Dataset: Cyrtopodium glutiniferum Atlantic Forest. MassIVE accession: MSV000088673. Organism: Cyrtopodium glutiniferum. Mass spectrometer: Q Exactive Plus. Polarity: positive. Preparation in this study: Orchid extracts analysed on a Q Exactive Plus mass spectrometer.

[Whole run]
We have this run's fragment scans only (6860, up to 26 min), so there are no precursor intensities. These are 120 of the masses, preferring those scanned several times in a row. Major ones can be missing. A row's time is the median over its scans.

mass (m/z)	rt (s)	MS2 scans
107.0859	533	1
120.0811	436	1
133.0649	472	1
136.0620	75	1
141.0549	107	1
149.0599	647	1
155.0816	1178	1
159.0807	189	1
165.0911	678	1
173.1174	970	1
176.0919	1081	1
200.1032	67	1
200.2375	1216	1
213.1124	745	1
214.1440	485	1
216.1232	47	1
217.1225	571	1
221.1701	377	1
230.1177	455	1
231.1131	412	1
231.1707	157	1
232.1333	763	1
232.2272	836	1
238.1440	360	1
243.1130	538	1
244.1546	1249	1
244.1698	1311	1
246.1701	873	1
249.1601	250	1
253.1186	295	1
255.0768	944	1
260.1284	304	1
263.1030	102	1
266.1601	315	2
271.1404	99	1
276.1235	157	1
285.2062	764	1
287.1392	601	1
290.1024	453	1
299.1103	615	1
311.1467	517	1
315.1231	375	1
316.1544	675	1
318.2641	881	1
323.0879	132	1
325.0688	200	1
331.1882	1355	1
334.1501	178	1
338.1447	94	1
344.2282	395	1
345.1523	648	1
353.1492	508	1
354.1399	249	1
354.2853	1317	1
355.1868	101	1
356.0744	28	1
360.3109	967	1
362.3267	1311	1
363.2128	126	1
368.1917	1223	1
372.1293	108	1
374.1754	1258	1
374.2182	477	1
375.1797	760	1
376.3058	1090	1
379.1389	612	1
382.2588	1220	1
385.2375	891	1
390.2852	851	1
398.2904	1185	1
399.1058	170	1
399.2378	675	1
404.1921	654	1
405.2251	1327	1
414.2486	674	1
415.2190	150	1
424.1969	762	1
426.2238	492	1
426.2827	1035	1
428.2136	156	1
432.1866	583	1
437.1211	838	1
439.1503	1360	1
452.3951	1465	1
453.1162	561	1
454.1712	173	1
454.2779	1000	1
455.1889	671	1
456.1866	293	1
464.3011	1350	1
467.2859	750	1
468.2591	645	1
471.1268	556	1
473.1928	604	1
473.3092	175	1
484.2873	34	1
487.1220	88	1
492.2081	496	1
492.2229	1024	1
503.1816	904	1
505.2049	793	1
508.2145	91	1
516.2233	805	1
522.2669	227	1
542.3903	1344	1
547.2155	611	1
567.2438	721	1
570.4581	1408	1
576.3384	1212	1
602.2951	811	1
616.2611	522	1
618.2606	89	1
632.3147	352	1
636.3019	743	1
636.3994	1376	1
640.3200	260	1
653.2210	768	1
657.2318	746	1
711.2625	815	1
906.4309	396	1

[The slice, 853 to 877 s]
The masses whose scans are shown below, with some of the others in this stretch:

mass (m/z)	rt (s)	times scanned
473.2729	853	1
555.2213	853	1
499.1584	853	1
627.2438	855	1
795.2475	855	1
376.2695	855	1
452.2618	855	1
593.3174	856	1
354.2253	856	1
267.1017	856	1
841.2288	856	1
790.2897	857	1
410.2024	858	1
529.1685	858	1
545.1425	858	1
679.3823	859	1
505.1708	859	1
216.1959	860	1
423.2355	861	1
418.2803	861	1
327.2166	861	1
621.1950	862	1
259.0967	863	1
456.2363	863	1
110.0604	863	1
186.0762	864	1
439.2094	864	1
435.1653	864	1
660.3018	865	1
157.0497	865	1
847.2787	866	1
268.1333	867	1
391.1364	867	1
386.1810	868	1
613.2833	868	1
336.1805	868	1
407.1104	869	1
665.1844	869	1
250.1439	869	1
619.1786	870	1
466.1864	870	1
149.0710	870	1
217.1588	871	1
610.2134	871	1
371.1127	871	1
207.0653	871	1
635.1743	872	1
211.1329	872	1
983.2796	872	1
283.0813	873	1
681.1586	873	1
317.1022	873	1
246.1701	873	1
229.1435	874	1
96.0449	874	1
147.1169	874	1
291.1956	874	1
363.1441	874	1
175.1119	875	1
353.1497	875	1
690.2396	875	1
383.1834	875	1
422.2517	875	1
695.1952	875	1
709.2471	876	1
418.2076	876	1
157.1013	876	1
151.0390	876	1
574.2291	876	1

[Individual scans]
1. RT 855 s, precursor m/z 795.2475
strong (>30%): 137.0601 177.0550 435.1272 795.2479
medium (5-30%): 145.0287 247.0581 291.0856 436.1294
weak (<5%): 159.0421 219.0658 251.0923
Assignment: Likely formula C38H44O17 ([M+Na]+, ion C38H44NaO17+).
Peak assignments:
  m/z 137.0601 C8H9O2+
  m/z 145.0287 C9H5O2+
  m/z 159.0421 C8H8NaO2+
  m/z 177.0550 C10H9O3+
  m/z 219.0658 C12H11O4+
  m/z 247.0581 C11H12NaO5+
  m/z 251.0923 C13H15O5+
  m/z 291.0856 C13H16NaO6+
  m/z 435.1272 C19H24NaO10+
  m/z 795.2479 C38H44NaO17+ precursor

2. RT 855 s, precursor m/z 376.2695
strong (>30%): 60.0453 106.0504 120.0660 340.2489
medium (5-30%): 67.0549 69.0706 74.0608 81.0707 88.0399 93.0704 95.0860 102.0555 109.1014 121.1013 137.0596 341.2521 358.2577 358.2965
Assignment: Likely formula C19H37NO6 ([M+H]+, ion C19H38NO6+).
Peak assignments:
  m/z 60.0453 C2H6NO+
  m/z 67.0549 C5H7+
  m/z 69.0706 C5H9+
  m/z 74.0608 C3H8NO+
  m/z 81.0707 C6H9+
  m/z 88.0399 C3H6NO2+
  m/z 93.0704 C7H9+
  m/z 95.0860 C7H11+
  m/z 102.0555 C4H8NO2+
  m/z 106.0504 C3H8NO3+
  m/z 109.1014 C8H13+
  m/z 120.0660 C4H10NO3+
  m/z 121.1013 C9H13+
  m/z 137.0596 C8H9O2+
  m/z 340.2489 C19H34NO4+ (loss of 2 H2O)

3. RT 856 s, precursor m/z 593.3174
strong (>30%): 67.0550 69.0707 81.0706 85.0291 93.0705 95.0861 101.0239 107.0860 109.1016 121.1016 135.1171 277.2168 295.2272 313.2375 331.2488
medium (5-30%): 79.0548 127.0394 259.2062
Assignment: Tentative composition C28H49O13+.
Peak assignments:
  m/z 67.0550 C5H7+
  m/z 69.0707 C5H9+
  m/z 79.0548 C6H7+
  m/z 81.0706 C6H9+
  m/z 85.0291 C4H5O2+
  m/z 93.0705 C7H9+
  m/z 95.0861 C7H11+
  m/z 101.0239 C4H5O3+
  m/z 107.0860 C8H11+
  m/z 109.1016 C8H13+
  m/z 121.1016 C9H13+
  m/z 127.0394 C6H7O3+
  m/z 135.1171 C10H15+
  m/z 259.2062 C18H27O+
  m/z 277.2168 C18H29O2+
  m/z 295.2272 C18H31O3+
  m/z 331.2488 C18H35O5+

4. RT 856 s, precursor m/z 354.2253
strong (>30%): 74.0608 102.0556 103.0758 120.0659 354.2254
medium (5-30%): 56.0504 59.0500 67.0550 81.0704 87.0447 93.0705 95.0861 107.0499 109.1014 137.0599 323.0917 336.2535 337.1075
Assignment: Low-mass fragments fit 120.0659 C4H10NO3+, 109.1014 C8H13+, 107.0499 C7H7O+, 103.0758 C5H11O2+, 102.0556 C4H8NO2+, 95.0861 C7H11+, 93.0705 C7H9+, 87.0447 C4H7O2+, 81.0704 C6H9+, 74.0608 C3H8NO+, 67.0550 C5H7+. Formula candidates: C17H33NNaO5+ 0.17. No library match.

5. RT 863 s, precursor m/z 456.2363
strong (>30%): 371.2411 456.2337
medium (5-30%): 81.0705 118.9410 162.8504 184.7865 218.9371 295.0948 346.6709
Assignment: Ion formula C21H39KNO7+; adduct and structure open. This ion alone may not settle the call.

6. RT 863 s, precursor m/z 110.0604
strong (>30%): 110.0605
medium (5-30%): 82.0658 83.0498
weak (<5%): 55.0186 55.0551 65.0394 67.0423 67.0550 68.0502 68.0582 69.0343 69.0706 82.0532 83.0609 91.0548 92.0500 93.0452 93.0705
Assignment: Likely formula C6H7NO ([M+H]+, ion C6H8NO+).
Peak assignments:
  m/z 55.0186 C3H3O+ (loss of C3H5N)
  m/z 55.0551 C4H7+ (loss of C2HNO)
  m/z 65.0394 C5H5+ (loss of CH3NO)
  m/z 67.0550 C5H7+ (loss of HNCO)
  m/z 68.0502 C4H6N+ (loss of C2H2O)
  m/z 69.0343 C4H5O+ (loss of C2H3N)
  m/z 82.0658 C5H8N+ (loss of CO)
  m/z 83.0498 C5H7O+ (loss of HCN)
  m/z 92.0500 C6H6N+ (loss of H2O)
  m/z 110.0605 C6H8NO+ precursor

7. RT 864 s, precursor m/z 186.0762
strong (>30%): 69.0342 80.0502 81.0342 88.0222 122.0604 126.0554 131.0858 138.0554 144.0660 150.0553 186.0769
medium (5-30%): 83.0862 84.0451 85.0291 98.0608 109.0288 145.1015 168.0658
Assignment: Ion formula C8H12NO4+; adduct and structure open.
Peak assignments:
  m/z 69.0342 C4H5O+
  m/z 80.0502 C5H6N+
  m/z 81.0342 C5H5O+
  m/z 83.0862 C6H11+
  m/z 84.0451 C4H6NO+
  m/z 85.0291 C4H5O2+
  m/z 98.0608 C5H8NO+ (loss of C3H4O3)
  m/z 109.0288 C6H5O2+ (loss of C2H7NO2)
  m/z 122.0604 C7H8NO+ (loss of CH2O2 + H2O)
  m/z 126.0554 C6H8NO2+ (loss of C2H4O2)
  m/z 138.0554 C7H8NO2+ (loss of CH4O2)
  m/z 144.0660 C6H10NO3+ (loss of C2H2O)
  m/z 150.0553 C8H8NO2+ (loss of 2 H2O)
  m/z 168.0658 C8H10NO3+ (loss of H2O)
  m/z 186.0769 C8H12NO4+ precursor
Structure candidates, most likely first:
  N-Acetyl-D-Mannosamine, CC(=O)NC(C=O)C(O)C(O)C(O)CO as [M+H-2H2O]+, p=21%
  2-Acetamidoglucal, CC(=O)NC1=COC(CO)C(O)C1O as [M+H-H2O]+, p=6%
  CC(=O)NC1C2OCC(O2)C(O)C1O as [M+H-H2O]+, p=4%
  other, p=69%

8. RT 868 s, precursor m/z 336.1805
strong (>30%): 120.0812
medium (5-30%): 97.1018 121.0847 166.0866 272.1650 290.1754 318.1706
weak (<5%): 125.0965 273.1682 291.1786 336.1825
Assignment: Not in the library, but it fragments like 3-hydroxynonanoyl phenylalanine (CCCCCCC(O)CC(=O)NC(Cc1ccccc1)C(=O)O) offset by +13.9793 = +O -H2. That gives C18H25NO5 ([M+H]+). The formula is firmer than the structure.
Peak assignments:
  m/z 97.1018 C7H13+
  m/z 120.0812 C8H10N+
  m/z 125.0965 C8H13O+
  m/z 166.0866 C9H12NO2+
  m/z 272.1650 C17H22NO2+ (loss of CH2O2 + H2O)
  m/z 290.1754 C17H24NO3+ (loss of CH2O2)
  m/z 318.1706 C18H24NO4+ (loss of H2O)
  m/z 336.1825 C18H26NO5+ precursor

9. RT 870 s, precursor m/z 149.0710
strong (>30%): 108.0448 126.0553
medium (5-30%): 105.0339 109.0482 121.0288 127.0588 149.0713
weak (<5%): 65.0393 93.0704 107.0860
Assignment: Tentative composition C8H9N2O+.

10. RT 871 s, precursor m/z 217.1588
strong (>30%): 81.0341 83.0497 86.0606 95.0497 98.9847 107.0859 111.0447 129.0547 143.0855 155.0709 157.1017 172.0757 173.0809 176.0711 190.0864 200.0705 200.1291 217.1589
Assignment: Low-mass fragments fit 157.1017 C12H13+, 107.0859 C8H11+, 95.0497 C6H7O+, 83.0497 C5H7O+, 81.0341 C5H5O+. No confident formula. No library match.

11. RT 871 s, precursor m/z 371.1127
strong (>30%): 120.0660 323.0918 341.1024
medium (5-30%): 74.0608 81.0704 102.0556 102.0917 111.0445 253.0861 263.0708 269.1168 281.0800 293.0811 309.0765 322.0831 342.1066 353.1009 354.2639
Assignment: Tentative composition C20H19O7+. A better scan would help confirm this.
Peak assignments:
  m/z 81.0704 C6H9+
  m/z 111.0445 C6H7O2+
  m/z 253.0861 C16H13O3+
  m/z 263.0708 C17H11O3+
  m/z 293.0811 C18H13O4+ (loss of C2H6O3)
  m/z 309.0765 C18H13O5+ (loss of C2H6O2)
  m/z 323.0918 C19H15O5+ (loss of CH4O2)
  m/z 341.1024 C19H17O6+ (loss of CH2O)

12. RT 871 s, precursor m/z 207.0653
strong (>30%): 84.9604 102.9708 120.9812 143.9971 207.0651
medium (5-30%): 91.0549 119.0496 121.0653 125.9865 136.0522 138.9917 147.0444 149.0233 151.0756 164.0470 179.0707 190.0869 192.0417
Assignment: Ion formula C11H11O4+; adduct and structure open. Much of the strong signal is not assigned to this ion.

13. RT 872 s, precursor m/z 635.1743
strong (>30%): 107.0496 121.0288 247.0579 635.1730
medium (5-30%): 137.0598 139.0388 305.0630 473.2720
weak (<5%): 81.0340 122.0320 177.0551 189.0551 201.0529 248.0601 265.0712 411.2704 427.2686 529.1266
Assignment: Likely formula C31H32O13 ([M+Na]+, ion C31H32NaO13+). This ion alone may not settle the call.
Peak assignments:
  m/z 81.0340 C5H5O+
  m/z 107.0496 C7H7O+
  m/z 121.0288 C7H5O2+
  m/z 137.0598 C8H9O2+
  m/z 139.0388 C7H7O3+
  m/z 247.0579 C11H12NaO5+
  m/z 265.0712 C13H13O6+
  m/z 635.1730 C31H32NaO13+ precursor

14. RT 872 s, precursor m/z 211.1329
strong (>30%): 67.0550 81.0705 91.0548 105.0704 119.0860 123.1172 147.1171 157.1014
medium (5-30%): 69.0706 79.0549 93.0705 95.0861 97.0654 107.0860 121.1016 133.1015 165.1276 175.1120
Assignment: Tentatively the lipid FA 12:2;O2 (C12H20O4, [M+H-H2O]+).
Peak assignments:
  m/z 67.0550 C5H7+
  m/z 69.0706 C5H9+
  m/z 79.0549 C6H7+
  m/z 81.0705 C6H9+
  m/z 91.0548 C7H7+
  m/z 93.0705 C7H9+
  m/z 95.0861 C7H11+
  m/z 97.0654 C6H9O+
  m/z 105.0704 C8H9+
  m/z 107.0860 C8H11+
  m/z 119.0860 C9H11+ (loss of C3H8O3)
  m/z 121.1016 C9H13+ (loss of C3H6O3)
  m/z 123.1172 C9H15+ (loss of C3H4O3)
  m/z 133.1015 C10H13+ (loss of C2H6O3)
  m/z 147.1171 C11H15+ (loss of CH2O2 + H2O)
  m/z 157.1014 C12H13+ (loss of 3 H2O)
  m/z 165.1276 C11H17O+ (loss of CH2O2)
  m/z 175.1120 C12H15O+ (loss of 2 H2O)

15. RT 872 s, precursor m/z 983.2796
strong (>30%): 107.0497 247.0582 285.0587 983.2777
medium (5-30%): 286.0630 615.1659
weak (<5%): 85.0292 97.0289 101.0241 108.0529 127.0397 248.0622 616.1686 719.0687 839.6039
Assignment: Low-mass fragments fit 127.0397 C6H7O3+, 107.0497 C7H7O+, 101.0241 C4H5O3+. No confident formula. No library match.

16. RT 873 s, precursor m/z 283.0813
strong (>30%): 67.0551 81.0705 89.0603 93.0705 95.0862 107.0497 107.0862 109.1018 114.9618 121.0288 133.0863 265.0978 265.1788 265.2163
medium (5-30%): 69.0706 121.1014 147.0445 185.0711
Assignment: Losses from the precursor: C6H10O5 to 121.0288, C6H8O6 to 107.0497. Low-mass fragments fit 121.1014 C9H13+, 109.1018 C8H13+, 107.0862 C8H11+, 107.0497 C7H7O+, 95.0862 C7H11+, 93.0705 C7H9+, 89.0603 C4H9O2+, 81.0705 C6H9+, 69.0706 C5H9+. No confident formula. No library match.

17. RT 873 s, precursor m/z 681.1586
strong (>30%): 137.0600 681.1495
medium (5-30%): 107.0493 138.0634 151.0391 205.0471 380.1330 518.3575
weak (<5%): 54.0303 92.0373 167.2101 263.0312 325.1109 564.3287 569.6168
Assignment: Low-mass fragments fit 151.0391 C8H7O3+, 107.0493 C7H7O+. No confident formula. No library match.

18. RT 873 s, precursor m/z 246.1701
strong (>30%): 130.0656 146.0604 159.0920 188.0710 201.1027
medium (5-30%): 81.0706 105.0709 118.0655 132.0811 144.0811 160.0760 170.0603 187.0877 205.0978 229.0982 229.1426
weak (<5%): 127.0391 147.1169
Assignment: Tentative composition C12H24NO4+. Much of the strong signal is not assigned to this ion.

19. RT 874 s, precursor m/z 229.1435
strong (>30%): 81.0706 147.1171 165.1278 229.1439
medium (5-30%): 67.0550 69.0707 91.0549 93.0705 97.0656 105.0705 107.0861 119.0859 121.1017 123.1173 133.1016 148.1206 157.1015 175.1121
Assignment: [M+H]+ of C12H20O4. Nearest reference: FA 12:2;O2; the fit is partial. Class: fatty acid.
Peak assignments:
  m/z 67.0550 C5H7+
  m/z 69.0707 C5H9+
  m/z 81.0706 C6H9+
  m/z 91.0549 C7H7+
  m/z 93.0705 C7H9+
  m/z 97.0656 C6H9O+
  m/z 105.0705 C8H9+
  m/z 107.0861 C8H11+
  m/z 119.0859 C9H11+
  m/z 121.1017 C9H13+
  m/z 123.1173 C9H15+
  m/z 133.1016 C10H13+
  m/z 147.1171 C11H15+
  m/z 157.1015 C12H13+
  m/z 165.1278 C11H17O+ (loss of CH2O2 + H2O)
  m/z 175.1121 C12H15O+ (loss of 3 H2O)
  m/z 229.1439 C12H21O4+ precursor

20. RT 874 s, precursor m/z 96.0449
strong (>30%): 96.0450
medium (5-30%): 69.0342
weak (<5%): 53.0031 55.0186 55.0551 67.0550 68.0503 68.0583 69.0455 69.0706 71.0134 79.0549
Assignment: Tentative composition C5H6NO+.
Peak assignments:
  m/z 53.0031 C3HO+ (loss of C2H5N)
  m/z 55.0186 C3H3O+ (loss of C2H3N)
  m/z 68.0503 C4H6N+ (loss of CO)
  m/z 69.0342 C4H5O+ (loss of HCN)
  m/z 96.0450 C5H6NO+ precursor

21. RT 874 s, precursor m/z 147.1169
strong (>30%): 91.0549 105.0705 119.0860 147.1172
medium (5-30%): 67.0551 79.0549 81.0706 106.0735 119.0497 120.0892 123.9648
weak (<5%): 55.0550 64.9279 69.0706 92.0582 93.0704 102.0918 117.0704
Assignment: Ion formula C11H15+; adduct and structure open.
Peak assignments:
  m/z 55.0550 C4H7+ (loss of C7H8)
  m/z 67.0551 C5H7+ (loss of C6H8)
  m/z 69.0706 C5H9+ (loss of C6H6)
  m/z 79.0549 C6H7+ (loss of C5H8)
  m/z 81.0706 C6H9+ (loss of C5H6)
  m/z 91.0549 C7H7+ (loss of C4H8)
  m/z 93.0704 C7H9+ (loss of C4H6)
  m/z 105.0705 C8H9+ (loss of C3H6)
  m/z 119.0860 C9H11+ (loss of C2H4)
  m/z 147.1172 C11H15+ precursor

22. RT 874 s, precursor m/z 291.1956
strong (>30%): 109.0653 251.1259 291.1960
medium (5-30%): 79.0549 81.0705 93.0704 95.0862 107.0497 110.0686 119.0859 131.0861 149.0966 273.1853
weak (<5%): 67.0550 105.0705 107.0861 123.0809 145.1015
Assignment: Ion formula C18H27O3+; adduct and structure open.
Peak assignments:
  m/z 67.0550 C5H7+
  m/z 79.0549 C6H7+
  m/z 81.0705 C6H9+
  m/z 93.0704 C7H9+
  m/z 95.0862 C7H11+
  m/z 105.0705 C8H9+
  m/z 107.0497 C7H7O+
  m/z 107.0861 C8H11+
  m/z 109.0653 C7H9O+
  m/z 119.0859 C9H11+
  m/z 123.0809 C8H11O+
  m/z 131.0861 C10H11+
  m/z 145.1015 C11H13+
  m/z 149.0966 C10H13O+
  m/z 273.1853 C18H25O2+ (loss of H2O)
  m/z 291.1960 C18H27O3+ precursor

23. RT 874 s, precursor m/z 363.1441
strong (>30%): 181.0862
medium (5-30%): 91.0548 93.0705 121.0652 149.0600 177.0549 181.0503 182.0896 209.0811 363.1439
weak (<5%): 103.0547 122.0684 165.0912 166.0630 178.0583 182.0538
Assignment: Tentatively 1,2-bis(4-hydroxy-3,5-dimethoxyphenyl)propan-1-one, COc1cc(C(=O)C(C)c2cc(OC)c(O)c(OC)c2)cc(OC)c1O (C19H22O7, [M+H]+). Class: Stilbenes.
Peak assignments:
  m/z 91.0548 C7H7+
  m/z 93.0705 C7H9+
  m/z 103.0547 C8H7+
  m/z 121.0652 C8H9O+
  m/z 149.0600 C9H9O2+
  m/z 177.0549 C10H9O3+
  m/z 181.0503 C9H9O4+
  m/z 181.0862 C10H13O3+
  m/z 209.0811 C11H13O4+
  m/z 363.1439 C19H23O7+ precursor
Structure candidates for C19H22O7 [M+H]+, most likely first:
  1,2-bis(4-hydroxy-3,5-dimethoxyphenyl)propan-1-one, COc1cc(C(=O)C(C)c2cc(OC)c(O)c(OC)c2)cc(OC)c1O, p=63%
  other, p=37%

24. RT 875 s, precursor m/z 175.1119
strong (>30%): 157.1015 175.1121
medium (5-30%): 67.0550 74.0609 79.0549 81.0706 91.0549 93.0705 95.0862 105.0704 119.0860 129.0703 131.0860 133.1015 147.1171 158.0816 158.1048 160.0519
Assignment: Ion formula C12H15O+; adduct and structure open. Possibly formed in the source.
Peak assignments:
  m/z 67.0550 C5H7+
  m/z 79.0549 C6H7+ (loss of C6H8O)
  m/z 81.0706 C6H9+ (loss of C6H6O)
  m/z 91.0549 C7H7+ (loss of C5H8O)
  m/z 93.0705 C7H9+ (loss of C5H6O)
  m/z 95.0862 C7H11+ (loss of C5H4O)
  m/z 105.0704 C8H9+ (loss of C4H6O)
  m/z 119.0860 C9H11+ (loss of C3H4O)
  m/z 129.0703 C10H9+ (loss of C2H6O)
  m/z 131.0860 C10H11+ (loss of C2H4O)
  m/z 133.1015 C10H13+ (loss of C2H2O)
  m/z 147.1171 C11H15+ (loss of CO)
  m/z 157.1015 C12H13+ (loss of H2O)
  m/z 175.1121 C12H15O+ precursor

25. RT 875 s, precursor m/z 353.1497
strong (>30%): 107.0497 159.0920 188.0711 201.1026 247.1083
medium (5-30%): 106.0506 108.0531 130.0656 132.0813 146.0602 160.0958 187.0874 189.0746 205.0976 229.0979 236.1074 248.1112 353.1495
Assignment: Likely formula C20H20N2O4 ([M+H]+, ion C20H21N2O4+). Class: Carboxylic acids and derivatives.
Peak assignments:
  m/z 106.0506 C3H8NO3+
  m/z 107.0497 C7H7O+
  m/z 130.0656 C9H8N+
  m/z 132.0813 C9H10N+
  m/z 146.0602 C9H8NO+
  m/z 159.0920 C10H11N2+
  m/z 187.0874 C11H11N2O+
  m/z 188.0711 C11H10NO2+
  m/z 201.1026 C12H13N2O+
  m/z 205.0976 C11H13N2O2+
  m/z 229.0979 C13H13N2O2+
  m/z 236.1074 C16H14NO+
  m/z 247.1083 C13H15N2O3+
  m/z 353.1495 C20H21N2O4+ precursor

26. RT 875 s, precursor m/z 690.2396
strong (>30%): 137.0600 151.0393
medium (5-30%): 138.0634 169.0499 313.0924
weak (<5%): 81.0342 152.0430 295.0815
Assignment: Likely formula C33H36O15 ([M+NH4]+, ion C33H40NO15+). Class: Tannins.
Peak assignments:
  m/z 137.0600 C8H9O2+
  m/z 151.0393 C8H7O3+
  m/z 169.0499 C8H9O4+
  m/z 313.0924 C14H17O8+

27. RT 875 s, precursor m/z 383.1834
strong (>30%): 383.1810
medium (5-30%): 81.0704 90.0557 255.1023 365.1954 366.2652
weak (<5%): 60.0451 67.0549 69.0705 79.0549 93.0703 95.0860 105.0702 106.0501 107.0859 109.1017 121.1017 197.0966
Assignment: Low-mass fragments fit 121.1017 C9H13+, 109.1017 C8H13+, 107.0859 C8H11+, 106.0501 C3H8NO3+, 105.0702 C8H9+, 95.0860 C7H11+, 93.0703 C7H9+, 90.0557 C3H8NO2+, 81.0704 C6H9+, 79.0549 C6H7+, 69.0705 C5H9+, 67.0549 C5H7+, 60.0451 C2H6NO+. No confident formula. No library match.

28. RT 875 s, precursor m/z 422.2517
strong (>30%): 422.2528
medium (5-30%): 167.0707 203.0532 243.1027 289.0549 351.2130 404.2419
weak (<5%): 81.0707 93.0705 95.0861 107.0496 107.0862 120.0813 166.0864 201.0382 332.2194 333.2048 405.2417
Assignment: Likely formula C21H37NO6 ([M+Na]+, ion C21H37NNaO6+).
Peak assignments:
  m/z 81.0707 C6H9+
  m/z 93.0705 C7H9+
  m/z 95.0861 C7H11+
  m/z 107.0496 C7H7O+
  m/z 107.0862 C8H11+
  m/z 120.0813 C8H10N+
  m/z 166.0864 C9H12NO2+
  m/z 167.0707 C9H11O3+
  m/z 201.0382 C6H10NaO6+
  m/z 203.0532 C6H12NaO6+
  m/z 333.2048 C18H30NaO4+ (loss of C3H7NO2)
  m/z 404.2419 C21H35NNaO5+ (loss of H2O)
  m/z 422.2528 C21H37NNaO6+ precursor

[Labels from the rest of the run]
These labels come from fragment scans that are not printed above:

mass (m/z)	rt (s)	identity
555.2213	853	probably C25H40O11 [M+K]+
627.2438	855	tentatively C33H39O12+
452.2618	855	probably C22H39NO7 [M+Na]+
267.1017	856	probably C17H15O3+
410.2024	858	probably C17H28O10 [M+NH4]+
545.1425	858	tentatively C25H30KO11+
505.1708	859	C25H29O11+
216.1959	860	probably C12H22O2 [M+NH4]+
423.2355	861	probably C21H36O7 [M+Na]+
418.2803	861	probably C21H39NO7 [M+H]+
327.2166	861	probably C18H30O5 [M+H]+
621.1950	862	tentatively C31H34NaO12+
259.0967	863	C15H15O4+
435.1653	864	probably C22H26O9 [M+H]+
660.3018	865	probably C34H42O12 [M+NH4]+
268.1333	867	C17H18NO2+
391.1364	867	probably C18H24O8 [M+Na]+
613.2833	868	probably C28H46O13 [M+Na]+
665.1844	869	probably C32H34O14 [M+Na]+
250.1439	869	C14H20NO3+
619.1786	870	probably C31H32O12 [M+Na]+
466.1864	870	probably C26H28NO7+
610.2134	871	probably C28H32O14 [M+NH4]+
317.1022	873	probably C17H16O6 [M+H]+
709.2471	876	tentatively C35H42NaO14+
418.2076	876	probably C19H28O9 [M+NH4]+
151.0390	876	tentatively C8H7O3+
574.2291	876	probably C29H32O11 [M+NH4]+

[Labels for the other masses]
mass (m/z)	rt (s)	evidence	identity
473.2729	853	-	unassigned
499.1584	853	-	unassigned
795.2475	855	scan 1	probably C38H44O17 [M+Na]+
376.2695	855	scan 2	probably C19H37NO6 [M+H]+
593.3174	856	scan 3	tentatively C28H49O13+
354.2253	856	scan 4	unassigned
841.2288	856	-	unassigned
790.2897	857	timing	probably [M+NH4]+ of the molecule that gives 795.2475 (C38H44O17)
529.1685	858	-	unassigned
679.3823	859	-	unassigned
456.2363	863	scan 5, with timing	probably [M+K]+ of the molecule that gives 418.2803 (C21H39NO7)
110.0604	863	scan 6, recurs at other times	probably C6H7NO [M+H]+ (perhaps background, or a peak's tail)
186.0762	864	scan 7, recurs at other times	C8H12NO4+ (perhaps background, or a peak's tail)
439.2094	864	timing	probably [M+K]+ of the molecule that gives 423.2355 (C21H36O7)
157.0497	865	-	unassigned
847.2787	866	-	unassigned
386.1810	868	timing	probably [M+NH4]+ of the molecule that gives 391.1364 (C18H24O8)
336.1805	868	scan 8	probably C18H25NO5 [M+H]+
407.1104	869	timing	probably [M+K]+ of the molecule that gives 391.1364 (C18H24O8)
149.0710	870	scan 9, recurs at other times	tentatively C8H9N2O+ (perhaps background, or a peak's tail)
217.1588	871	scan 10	unassigned
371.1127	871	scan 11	tentatively C20H19O7+
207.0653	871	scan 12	probably C11H11O4+ (the spectrum may be mixed)
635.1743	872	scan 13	probably C31H32O13 [M+Na]+
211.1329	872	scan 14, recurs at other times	tentatively FA 12:2;O2, C12H20O4 [M+H-H2O]+ (perhaps background, or a peak's tail)
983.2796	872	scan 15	unassigned
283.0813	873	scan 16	unassigned
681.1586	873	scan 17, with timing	probably [M+K]+ of the molecule that gives 665.1844 (C32H34O14)
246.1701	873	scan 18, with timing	probably [M+NH4]+ of the molecule that gives 229.1435 (tentatively FA 12:2;O2 or an isomer)
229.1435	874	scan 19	tentatively FA 12:2;O2 or an isomer, C12H20O4 [M+H]+
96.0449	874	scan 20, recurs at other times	tentatively C5H6NO+ (perhaps background, or a peak's tail)
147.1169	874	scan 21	C11H15+
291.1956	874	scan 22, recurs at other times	C18H27O3+ (perhaps background, or a peak's tail)
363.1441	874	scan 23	tentatively 1,2-bis(4-hydroxy-3,5-dimethoxyphenyl)propan-1-one, C19H22O7 [M+H]+
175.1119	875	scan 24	C12H15O+
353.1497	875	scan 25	probably C20H20N2O4 [M+H]+
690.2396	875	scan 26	probably C33H36O15 [M+NH4]+
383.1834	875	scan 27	unassigned
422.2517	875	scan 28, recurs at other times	probably C21H37NO6 [M+Na]+ (perhaps background, or a peak's tail)
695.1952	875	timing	probably [M+Na]+ of the molecule that gives 690.2396 (C33H36O15)
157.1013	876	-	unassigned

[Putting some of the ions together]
- At 855 s, 2 masses probably come from one molecule, C38H44O17: 795.2475 [M+Na]+ and 790.2897 [M+NH4]+.
- At 861 s, 2 masses probably come from one molecule, C21H36O7: 423.2355 [M+Na]+ and 439.2094 [M+K]+.
- At 861 s, 2 masses probably come from one molecule, C21H39NO7: 418.2803 [M+H]+ and 456.2363 [M+K]+.
- At 867 s, 3 masses probably come from one molecule, C18H24O8: 391.1364 [M+Na]+, 386.1810 [M+NH4]+ and 407.1104 [M+K]+.
- At 869 s, 2 masses probably come from one molecule, C32H34O14: 665.1844 [M+Na]+ and 681.1586 [M+K]+.
- At 874 s, 2 masses probably come from one molecule, tentatively FA 12:2;O2 or an isomer (C12H20O4): 229.1435 [M+H]+ and 246.1701 [M+NH4]+.
- At 875 s, 2 masses probably come from one molecule, C33H36O15: 690.2396 [M+NH4]+ and 695.1952 [M+Na]+.